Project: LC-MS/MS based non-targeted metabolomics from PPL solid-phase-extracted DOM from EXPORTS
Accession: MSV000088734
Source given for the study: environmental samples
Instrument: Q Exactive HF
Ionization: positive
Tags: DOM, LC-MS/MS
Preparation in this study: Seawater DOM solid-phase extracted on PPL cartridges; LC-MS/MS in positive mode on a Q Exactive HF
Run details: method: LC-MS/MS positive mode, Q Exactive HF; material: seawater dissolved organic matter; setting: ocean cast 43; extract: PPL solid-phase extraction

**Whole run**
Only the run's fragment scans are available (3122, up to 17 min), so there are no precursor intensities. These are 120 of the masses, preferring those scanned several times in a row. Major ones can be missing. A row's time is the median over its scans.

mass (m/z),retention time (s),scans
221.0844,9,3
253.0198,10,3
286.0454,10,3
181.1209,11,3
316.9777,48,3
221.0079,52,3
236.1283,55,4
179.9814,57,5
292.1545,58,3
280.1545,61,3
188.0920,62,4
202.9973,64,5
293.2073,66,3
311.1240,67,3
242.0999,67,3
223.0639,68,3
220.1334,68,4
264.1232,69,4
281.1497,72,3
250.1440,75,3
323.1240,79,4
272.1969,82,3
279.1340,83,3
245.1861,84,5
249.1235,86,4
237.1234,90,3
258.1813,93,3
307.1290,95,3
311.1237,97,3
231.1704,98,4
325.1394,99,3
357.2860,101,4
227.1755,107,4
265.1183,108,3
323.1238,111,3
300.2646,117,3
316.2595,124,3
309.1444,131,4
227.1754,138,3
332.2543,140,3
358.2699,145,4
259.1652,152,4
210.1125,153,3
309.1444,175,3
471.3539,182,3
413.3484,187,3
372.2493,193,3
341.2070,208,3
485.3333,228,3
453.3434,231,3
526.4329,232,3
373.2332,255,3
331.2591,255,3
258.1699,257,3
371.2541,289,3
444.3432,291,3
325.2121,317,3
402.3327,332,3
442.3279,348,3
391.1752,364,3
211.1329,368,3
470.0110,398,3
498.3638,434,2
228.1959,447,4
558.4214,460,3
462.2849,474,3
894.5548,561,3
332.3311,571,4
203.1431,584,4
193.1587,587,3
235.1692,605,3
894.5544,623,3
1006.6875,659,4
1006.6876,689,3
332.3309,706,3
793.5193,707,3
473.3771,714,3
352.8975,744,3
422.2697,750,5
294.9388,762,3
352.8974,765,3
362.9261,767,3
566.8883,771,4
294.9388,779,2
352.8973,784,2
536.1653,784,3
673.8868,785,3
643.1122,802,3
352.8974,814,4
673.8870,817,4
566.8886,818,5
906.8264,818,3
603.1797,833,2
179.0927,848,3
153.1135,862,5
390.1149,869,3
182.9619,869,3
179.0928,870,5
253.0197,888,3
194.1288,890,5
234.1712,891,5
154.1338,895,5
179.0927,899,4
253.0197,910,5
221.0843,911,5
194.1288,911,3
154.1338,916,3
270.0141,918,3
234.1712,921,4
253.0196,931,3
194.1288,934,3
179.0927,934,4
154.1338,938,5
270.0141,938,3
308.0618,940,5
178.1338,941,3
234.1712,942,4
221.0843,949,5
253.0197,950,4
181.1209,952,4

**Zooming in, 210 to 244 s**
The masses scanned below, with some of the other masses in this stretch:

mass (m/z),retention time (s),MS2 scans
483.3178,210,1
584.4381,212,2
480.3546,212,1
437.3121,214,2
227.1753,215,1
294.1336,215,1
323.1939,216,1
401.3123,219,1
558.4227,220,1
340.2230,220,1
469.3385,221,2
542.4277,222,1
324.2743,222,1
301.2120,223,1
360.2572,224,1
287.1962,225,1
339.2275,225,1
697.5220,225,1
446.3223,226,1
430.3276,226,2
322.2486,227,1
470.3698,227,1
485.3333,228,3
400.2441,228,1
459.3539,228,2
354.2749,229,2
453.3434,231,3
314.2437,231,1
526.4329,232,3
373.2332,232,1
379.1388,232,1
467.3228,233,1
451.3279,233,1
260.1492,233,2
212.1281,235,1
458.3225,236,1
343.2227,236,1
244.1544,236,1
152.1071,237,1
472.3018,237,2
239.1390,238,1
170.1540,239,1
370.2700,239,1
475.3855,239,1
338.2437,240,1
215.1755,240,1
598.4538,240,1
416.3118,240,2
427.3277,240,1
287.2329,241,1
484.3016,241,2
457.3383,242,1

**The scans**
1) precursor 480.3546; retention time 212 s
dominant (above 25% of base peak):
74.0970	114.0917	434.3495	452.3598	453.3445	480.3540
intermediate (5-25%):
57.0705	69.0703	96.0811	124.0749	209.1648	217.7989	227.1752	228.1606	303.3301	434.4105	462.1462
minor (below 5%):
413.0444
Ion formula probably C25H46N5O4+. This ion alone may not settle the call. Confidence 0.80.
Assigned peaks:
480.3540: C25H46N5O4+ (precursor)
453.3445: C24H45N4O4+ (HCN lost)
452.3598: C24H46N5O3+ (CO lost)
434.3495: C24H44N5O2+ (CH2O2 lost)
228.1606: C12H22NO3+
209.1648: C12H21N2O+
114.0917: C6H12NO+
96.0811: C6H10N+
74.0970: C4H12N+
69.0703: C5H9+
57.0705: C4H9+

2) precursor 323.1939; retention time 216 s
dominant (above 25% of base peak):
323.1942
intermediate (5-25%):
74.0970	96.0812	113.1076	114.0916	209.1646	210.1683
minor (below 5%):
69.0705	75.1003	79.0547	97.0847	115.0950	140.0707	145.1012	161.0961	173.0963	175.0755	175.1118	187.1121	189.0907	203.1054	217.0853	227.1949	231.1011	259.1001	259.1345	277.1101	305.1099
Ion formula probably C15H28N2NaO4+. This ion alone may not settle the call. Confidence 0.59.
Assigned peaks:
323.1942: C15H28N2NaO4+ (precursor)
209.1646: C12H21N2O+
203.1054: C11H16NaO2+
189.0907: C12H13O2+
187.1121: C13H15O+
175.1118: C12H15O+
175.0755: C11H11O2+
173.0963: C12H13O+
161.0961: C11H13O+
145.1012: C11H13+
140.0707: C7H10NO2+
114.0916: C6H12NO+
113.1076: C6H13N2+
96.0812: C6H10N+
79.0547: C6H7+
74.0970: C4H12N+
69.0705: C5H9+

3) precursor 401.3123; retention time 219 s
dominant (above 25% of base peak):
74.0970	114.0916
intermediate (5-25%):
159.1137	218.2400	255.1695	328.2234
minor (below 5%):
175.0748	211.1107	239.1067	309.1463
Ion formula probably C20H41N4O4+. A better scan would help confirm this. Confidence 0.72.
Assigned peaks:
328.2234: C16H30N3O4+ (C4H11N lost)
159.1137: C7H15N2O2+
114.0916: C6H12NO+
74.0970: C4H12N+

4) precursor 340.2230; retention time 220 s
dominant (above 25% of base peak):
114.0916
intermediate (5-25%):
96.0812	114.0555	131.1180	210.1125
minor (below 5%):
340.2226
Ion formula C17H30N3O4+; adduct and structure open. Confidence 0.91.
Assigned peaks:
340.2226: C17H30N3O4+ (precursor)
210.1125: C11H16NO3+
131.1180: C6H15N2O+
114.0916: C6H12NO+
114.0555: C5H8NO2+
96.0812: C6H10N+

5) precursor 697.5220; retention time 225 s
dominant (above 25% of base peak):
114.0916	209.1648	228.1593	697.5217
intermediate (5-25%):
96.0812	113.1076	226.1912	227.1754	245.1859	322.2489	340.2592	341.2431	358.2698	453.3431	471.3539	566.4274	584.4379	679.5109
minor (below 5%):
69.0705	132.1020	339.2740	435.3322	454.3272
Likely NCCCCCC(=O)NCCCCCC(=O)NCCCCCC(=O)NCCCCCC(=O)NCCCCCC(=O)NCCCCCC(=O)O (C36H68N6O7, [M+H]+). Confidence 0.79.
Structure candidates for C36H68N6O7 [M+H]+, most likely first:
NCCCCCC(=O)NCCCCCC(=O)NCCCCCC(=O)NCCCCCC(=O)NCCCCCC(=O)NCCCCCC(=O)O 79%
something else 21%
Assigned peaks:
697.5217: C36H69N6O7+ (precursor)
435.3322: C23H47O7+
341.2431: C16H31N5O3+•
340.2592: C16H32N6O2+•
322.2489: C16H30N6O+•
228.1593: C12H22NO3+
227.1754: C12H23N2O2+
209.1648: C12H21N2O+
132.1020: C6H14NO2+
114.0916: C6H12NO+
113.1076: C6H13N2+
96.0812: C6H10N+
69.0705: C5H9+

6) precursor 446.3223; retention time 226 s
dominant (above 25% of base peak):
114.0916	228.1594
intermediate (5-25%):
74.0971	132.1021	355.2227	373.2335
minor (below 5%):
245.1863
Ion C22H44N3O6+, likely [M+NH4]+ of C22H40N2O6; structure open. Confidence 0.95.
Structure candidates for C22H40N2O6 [M+NH4]+, most likely first:
CC(C)(C)OC(=O)CCCCC(=O)NCCCCCC(=O)NCCCCCC(=O)O (in silico) 14%
something else 86%
Assigned peaks:
245.1863: C12H25N2O3+
228.1594: C12H22NO3+
132.1021: C6H14NO2+
114.0916: C6H12NO+
74.0971: C4H12N+

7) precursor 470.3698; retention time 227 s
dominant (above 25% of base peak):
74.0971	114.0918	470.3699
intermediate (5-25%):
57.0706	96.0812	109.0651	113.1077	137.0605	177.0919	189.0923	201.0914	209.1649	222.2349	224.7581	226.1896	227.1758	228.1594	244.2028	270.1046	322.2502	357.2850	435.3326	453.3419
Ion C24H48N5O4+, likely [M+H]+ of C24H47N5O4; structure open. Confidence 0.81.
Structure candidates for C24H47N5O4 [M+H]+, most likely first:
NCCCCCC(=O)NCCCCCC(=O)NCCCCCC(=O)NCCCCCC(N)=O (in silico) 15%
something else 85%
Assigned peaks:
470.3699: C24H48N5O4+ (precursor)
322.2502: C18H32N3O2+
244.2028: C12H26N3O2+
228.1594: C12H22NO3+
227.1758: C12H23N2O2+
209.1649: C12H21N2O+
201.0914: C13H13O2+
189.0923: C12H13O2+
177.0919: C11H13O2+
137.0605: C8H9O2+
114.0918: C6H12NO+
113.1077: C6H13N2+
109.0651: C7H9O+
96.0812: C6H10N+
74.0971: C4H12N+
57.0706: C4H9+

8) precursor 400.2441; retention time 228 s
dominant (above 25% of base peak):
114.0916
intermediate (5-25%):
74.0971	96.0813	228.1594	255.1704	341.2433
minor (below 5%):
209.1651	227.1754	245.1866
Ion formula C19H34N3O6+; adduct and structure open. This ion alone may not settle the call. Confidence 0.96.
Assigned peaks:
255.1704: C13H23N2O3+
245.1866: C12H25N2O3+
228.1594: C12H22NO3+
227.1754: C12H23N2O2+
209.1651: C12H21N2O+
114.0916: C6H12NO+
96.0813: C6H10N+
74.0971: C4H12N+

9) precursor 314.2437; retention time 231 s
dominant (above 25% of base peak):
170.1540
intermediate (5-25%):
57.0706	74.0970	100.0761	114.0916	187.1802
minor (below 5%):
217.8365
Ion formula C16H32N3O3+; adduct and structure open. Confidence 0.93.
Assigned peaks:
187.1802: C10H23N2O+
170.1540: C10H20NO+
114.0916: C6H12NO+
100.0761: C5H10NO+
74.0970: C4H12N+
57.0706: C4H9+

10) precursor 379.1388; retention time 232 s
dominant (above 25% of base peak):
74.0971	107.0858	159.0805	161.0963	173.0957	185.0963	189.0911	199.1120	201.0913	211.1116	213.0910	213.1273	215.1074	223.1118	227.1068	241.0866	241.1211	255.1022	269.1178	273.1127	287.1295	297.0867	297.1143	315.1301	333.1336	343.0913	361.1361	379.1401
Ion C19H23O8+, likely [M+H]+ of C19H22O8; structure open. Confidence 0.92.
Assigned peaks:
379.1401: C19H23O8+ (precursor)
333.1336: C18H21O6+ (CH2O2 lost)
287.1295: C17H19O4+ (C2H4O4 lost)
273.1127: C16H17O4+
269.1178: C17H17O3+
255.1022: C16H15O3+
241.0866: C15H13O3+
227.1068: C15H15O2+
223.1118: C16H15O+
215.1074: C14H15O2+
213.1273: C15H17O+
213.0910: C14H13O2+
211.1116: C15H15O+
201.0913: C13H13O2+
199.1120: C14H15O+
189.0911: C12H13O2+
185.0963: C13H13O+
173.0957: C12H13O+
161.0963: C11H13O+
159.0805: C11H11O+
107.0858: C8H11+

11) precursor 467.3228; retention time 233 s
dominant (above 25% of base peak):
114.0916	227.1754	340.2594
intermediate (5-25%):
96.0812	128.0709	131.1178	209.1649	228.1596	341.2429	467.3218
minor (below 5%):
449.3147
Ion formula C24H43N4O5+; adduct and structure open. Confidence 0.96.
Assigned peaks:
467.3218: C24H43N4O5+ (precursor)
449.3147: C24H41N4O4+ (H2O lost)
228.1596: C12H22NO3+
227.1754: C12H23N2O2+
209.1649: C12H21N2O+
131.1178: C6H15N2O+
128.0709: C6H10NO2+
114.0916: C6H12NO+
96.0812: C6H10N+

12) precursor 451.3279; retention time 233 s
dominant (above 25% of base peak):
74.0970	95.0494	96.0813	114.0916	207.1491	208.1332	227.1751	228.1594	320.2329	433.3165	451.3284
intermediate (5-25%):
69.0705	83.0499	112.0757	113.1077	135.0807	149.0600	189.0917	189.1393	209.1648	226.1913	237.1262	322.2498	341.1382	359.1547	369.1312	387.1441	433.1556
Ion formula C24H43N4O4+; adduct and structure open. Confidence 0.99.
Structure candidates for C24H42N4O4 [M+H]+, most likely first:
O=C1CCCCCNC(=O)CCCCCNC(=O)CCCCCNC(=O)CCC=CCN1 (in silico) 10%
something else 90%
Assigned peaks:
451.3284: C24H43N4O4+ (precursor)
322.2498: C18H32N3O2+
228.1594: C12H22NO3+
226.1913: C12H24N3O+
209.1648: C12H21N2O+
208.1332: C12H18NO2+
207.1491: C12H19N2O+
189.1393: C12H17N2+
189.0917: C12H13O2+
149.0600: C9H9O2+
135.0807: C9H11O+
114.0916: C6H12NO+
113.1077: C6H13N2+
112.0757: C6H10NO+
96.0813: C6H10N+
95.0494: C6H7O+
83.0499: C5H7O+
74.0970: C4H12N+
69.0705: C5H9+

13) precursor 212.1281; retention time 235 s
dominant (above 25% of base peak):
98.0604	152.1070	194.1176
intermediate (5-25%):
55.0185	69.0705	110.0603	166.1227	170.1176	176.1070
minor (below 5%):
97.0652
Ion C11H18NO3+, likely [M+H]+ of C11H17NO3; structure open. Confidence 0.86.
Structure candidates for C11H17NO3 [M+H]+, most likely first:
6-(pent-4-ynoylamino)hexanoic acid, C#CCCC(=O)NCCCCCC(=O)O 18%
something else 82%
Assigned peaks:
194.1176: C11H16NO2+ (H2O lost)
176.1070: C11H14NO+ (2 H2O lost)
170.1176: C9H16NO2+ (C2H2O lost)
166.1227: C10H16NO+ (CH2O2 lost)
152.1070: C9H14NO+ (C2H4O2 lost)
110.0603: C6H8NO+
98.0604: C5H8NO+
97.0652: C6H9O+
69.0705: C5H9+
55.0185: C3H3O+

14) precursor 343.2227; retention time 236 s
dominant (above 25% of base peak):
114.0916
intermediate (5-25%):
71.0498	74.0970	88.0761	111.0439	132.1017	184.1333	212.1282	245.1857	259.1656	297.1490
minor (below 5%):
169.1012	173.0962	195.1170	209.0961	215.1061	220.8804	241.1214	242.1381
Ion C17H31N2O5+, likely [M+H]+ of C17H30N2O5; structure open. Confidence 0.80.
Assigned peaks:
259.1656: C12H23N2O4+ (C5H8O lost)
212.1282: C11H18NO3+
195.1170: C15H15+
184.1333: C10H18NO2+
173.0962: C12H13O+
169.1012: C13H13+
132.1017: C6H14NO2+
114.0916: C6H12NO+
111.0439: C6H7O2+
88.0761: C4H10NO+
74.0970: C4H12N+
71.0498: C4H7O+

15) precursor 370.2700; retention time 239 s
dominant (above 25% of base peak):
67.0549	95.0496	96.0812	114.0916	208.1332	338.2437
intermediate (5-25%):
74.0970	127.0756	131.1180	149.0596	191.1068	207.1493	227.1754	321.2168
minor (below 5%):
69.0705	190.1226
Ion C19H36N3O4+, likely [M+H]+ of C19H35N3O4; structure open. Confidence 0.93.
Assigned peaks:
227.1754: C12H23N2O2+
208.1332: C12H18NO2+
207.1493: C12H19N2O+
191.1068: C12H15O2+
190.1226: C12H16NO+
149.0596: C9H9O2+
131.1180: C6H15N2O+
127.0756: C7H11O2+
114.0916: C6H12NO+
96.0812: C6H10N+
95.0496: C6H7O+
74.0970: C4H12N+
69.0705: C5H9+
67.0549: C5H7+

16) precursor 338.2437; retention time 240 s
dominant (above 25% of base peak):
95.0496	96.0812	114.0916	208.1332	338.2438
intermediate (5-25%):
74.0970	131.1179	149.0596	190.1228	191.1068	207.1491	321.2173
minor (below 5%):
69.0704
Ion formula C18H32N3O3+; adduct and structure open. Confidence 1.00.
Assigned peaks:
338.2438: C18H32N3O3+ (precursor)
208.1332: C12H18NO2+
207.1491: C12H19N2O+
191.1068: C12H15O2+
190.1228: C12H16NO+
149.0596: C9H9O2+
131.1179: C6H15N2O+
114.0916: C6H12NO+
96.0812: C6H10N+
95.0496: C6H7O+
74.0970: C4H12N+
69.0704: C5H9+

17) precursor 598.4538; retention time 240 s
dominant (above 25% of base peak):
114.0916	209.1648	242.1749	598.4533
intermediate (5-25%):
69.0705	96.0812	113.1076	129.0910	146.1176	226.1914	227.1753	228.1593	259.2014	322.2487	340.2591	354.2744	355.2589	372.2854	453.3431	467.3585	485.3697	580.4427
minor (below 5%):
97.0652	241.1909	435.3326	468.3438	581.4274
Ion C31H60N5O6+, likely [M+H]+ of C31H59N5O6; structure open. Confidence 0.99.
Structure candidates for C31H59N5O6 [M+H]+, most likely first:
COC(=O)CCCCCNC(=O)CCCCCNC(=O)CCCCCNC(=O)CCCCCNC(=O)CCCCCN (in silico) 18%
something else 82%
Assigned peaks:
598.4533: C31H60N5O6+ (precursor)
468.3438: C25H46N3O5+
355.2589: C17H33N5O3+•
228.1593: C12H22NO3+
227.1753: C12H23N2O2+
226.1914: C12H24N3O+
209.1648: C12H21N2O+
146.1176: C7H16NO2+
129.0910: C7H13O2+
114.0916: C6H12NO+
113.1076: C6H13N2+
97.0652: C6H9O+
96.0812: C6H10N+
69.0705: C5H9+

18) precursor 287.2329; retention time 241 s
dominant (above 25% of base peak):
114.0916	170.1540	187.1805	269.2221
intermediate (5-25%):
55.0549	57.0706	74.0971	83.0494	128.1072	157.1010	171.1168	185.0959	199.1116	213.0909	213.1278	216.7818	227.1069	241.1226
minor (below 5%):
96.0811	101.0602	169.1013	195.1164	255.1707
Ion formula C15H31N2O3+; adduct and structure open. Confidence 0.99.
Assigned peaks:
187.1805: C10H23N2O+
170.1540: C10H20NO+
157.1010: C12H13+
128.1072: C7H14NO+
114.0916: C6H12NO+
101.0602: C5H9O2+
96.0811: C6H10N+
83.0494: C5H7O+
74.0971: C4H12N+
57.0706: C4H9+
55.0549: C4H7+

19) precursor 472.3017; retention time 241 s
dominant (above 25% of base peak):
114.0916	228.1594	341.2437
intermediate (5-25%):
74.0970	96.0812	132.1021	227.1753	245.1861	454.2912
Ion C23H42N3O7+, likely [M+H]+ of C23H41N3O7; structure open. Confidence 0.92.
Assigned peaks:
341.2437: C18H33N2O4+
245.1861: C12H25N2O3+
228.1594: C12H22NO3+
227.1753: C12H23N2O2+
132.1021: C6H14NO2+
114.0916: C6H12NO+
96.0812: C6H10N+
74.0970: C4H12N+

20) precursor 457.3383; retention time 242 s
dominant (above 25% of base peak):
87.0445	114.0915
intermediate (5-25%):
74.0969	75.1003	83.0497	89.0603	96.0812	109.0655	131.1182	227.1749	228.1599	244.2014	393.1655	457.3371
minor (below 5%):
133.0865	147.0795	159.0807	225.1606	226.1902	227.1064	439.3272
Ion C23H45N4O5+, likely [M+H]+ of C23H44N4O5; structure open. Confidence 0.70.
Assigned peaks:
457.3371: C23H45N4O5+ (precursor)
228.1599: C12H22NO3+
225.1606: C12H21N2O2+
159.0807: C11H11O+
131.1182: C6H15N2O+
114.0915: C6H12NO+
109.0655: C7H9O+
96.0812: C6H10N+
87.0445: C4H7O2+
83.0497: C5H7O+
74.0969: C4H12N+

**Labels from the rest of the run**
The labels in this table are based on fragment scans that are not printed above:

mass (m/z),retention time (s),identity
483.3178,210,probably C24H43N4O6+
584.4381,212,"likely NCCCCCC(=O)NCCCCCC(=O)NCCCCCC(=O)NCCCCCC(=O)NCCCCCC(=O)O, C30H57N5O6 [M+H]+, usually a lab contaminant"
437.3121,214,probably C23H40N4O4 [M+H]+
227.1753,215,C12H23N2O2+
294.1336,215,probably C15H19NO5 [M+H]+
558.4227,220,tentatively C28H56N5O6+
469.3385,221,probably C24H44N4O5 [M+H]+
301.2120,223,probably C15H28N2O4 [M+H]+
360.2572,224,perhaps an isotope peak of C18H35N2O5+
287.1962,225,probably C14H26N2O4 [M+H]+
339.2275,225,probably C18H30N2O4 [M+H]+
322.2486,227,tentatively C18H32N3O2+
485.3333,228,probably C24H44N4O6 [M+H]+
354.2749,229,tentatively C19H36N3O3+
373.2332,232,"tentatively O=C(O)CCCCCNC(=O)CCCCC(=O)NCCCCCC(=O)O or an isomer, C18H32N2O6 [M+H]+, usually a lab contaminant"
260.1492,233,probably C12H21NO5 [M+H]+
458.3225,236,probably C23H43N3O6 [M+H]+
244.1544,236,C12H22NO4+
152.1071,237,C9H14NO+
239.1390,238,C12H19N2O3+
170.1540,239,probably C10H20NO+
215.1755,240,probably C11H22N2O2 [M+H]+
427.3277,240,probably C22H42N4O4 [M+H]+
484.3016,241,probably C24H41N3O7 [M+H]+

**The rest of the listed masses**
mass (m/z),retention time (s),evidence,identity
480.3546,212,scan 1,tentatively C25H46N5O4+
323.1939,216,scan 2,tentatively C15H28N2NaO4+
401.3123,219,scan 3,tentatively C20H41N4O4+
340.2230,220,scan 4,C17H30N3O4+
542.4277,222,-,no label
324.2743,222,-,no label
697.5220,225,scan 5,"likely NCCCCCC(=O)NCCCCCC(=O)NCCCCCC(=O)NCCCCCC(=O)NCCCCCC(=O)NCCCCCC(=O)O, C36H68N6O7 [M+H]+, usually a lab contaminant"
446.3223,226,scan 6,probably C22H40N2O6 [M+NH4]+
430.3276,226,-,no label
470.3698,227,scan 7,probably C24H47N5O4 [M+H]+
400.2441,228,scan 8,probably C19H34N3O6+
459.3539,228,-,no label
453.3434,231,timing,probably [M+H-NH3]+ of the molecule that gives 470.3698 (C24H47N5O4)
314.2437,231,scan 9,C16H32N3O3+
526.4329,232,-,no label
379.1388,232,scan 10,probably C19H22O8 [M+H]+
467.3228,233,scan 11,C24H43N4O5+
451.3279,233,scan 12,C24H43N4O4+
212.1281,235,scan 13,probably C11H17NO3 [M+H]+
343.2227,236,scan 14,probably C17H30N2O5 [M+H]+
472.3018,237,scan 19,probably C23H41N3O7 [M+H]+
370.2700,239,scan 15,probably C19H35N3O4 [M+H]+
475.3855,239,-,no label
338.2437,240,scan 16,C18H32N3O3+
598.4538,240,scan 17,probably C31H59N5O6 [M+H]+
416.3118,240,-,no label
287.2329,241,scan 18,C15H31N2O3+
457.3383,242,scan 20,probably C23H44N4O5 [M+H]+

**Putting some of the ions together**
- At 227 s, 2 masses probably come from one molecule, C24H47N5O4: 470.3698 [M+H]+ and 453.3434 [M+H-NH3]+.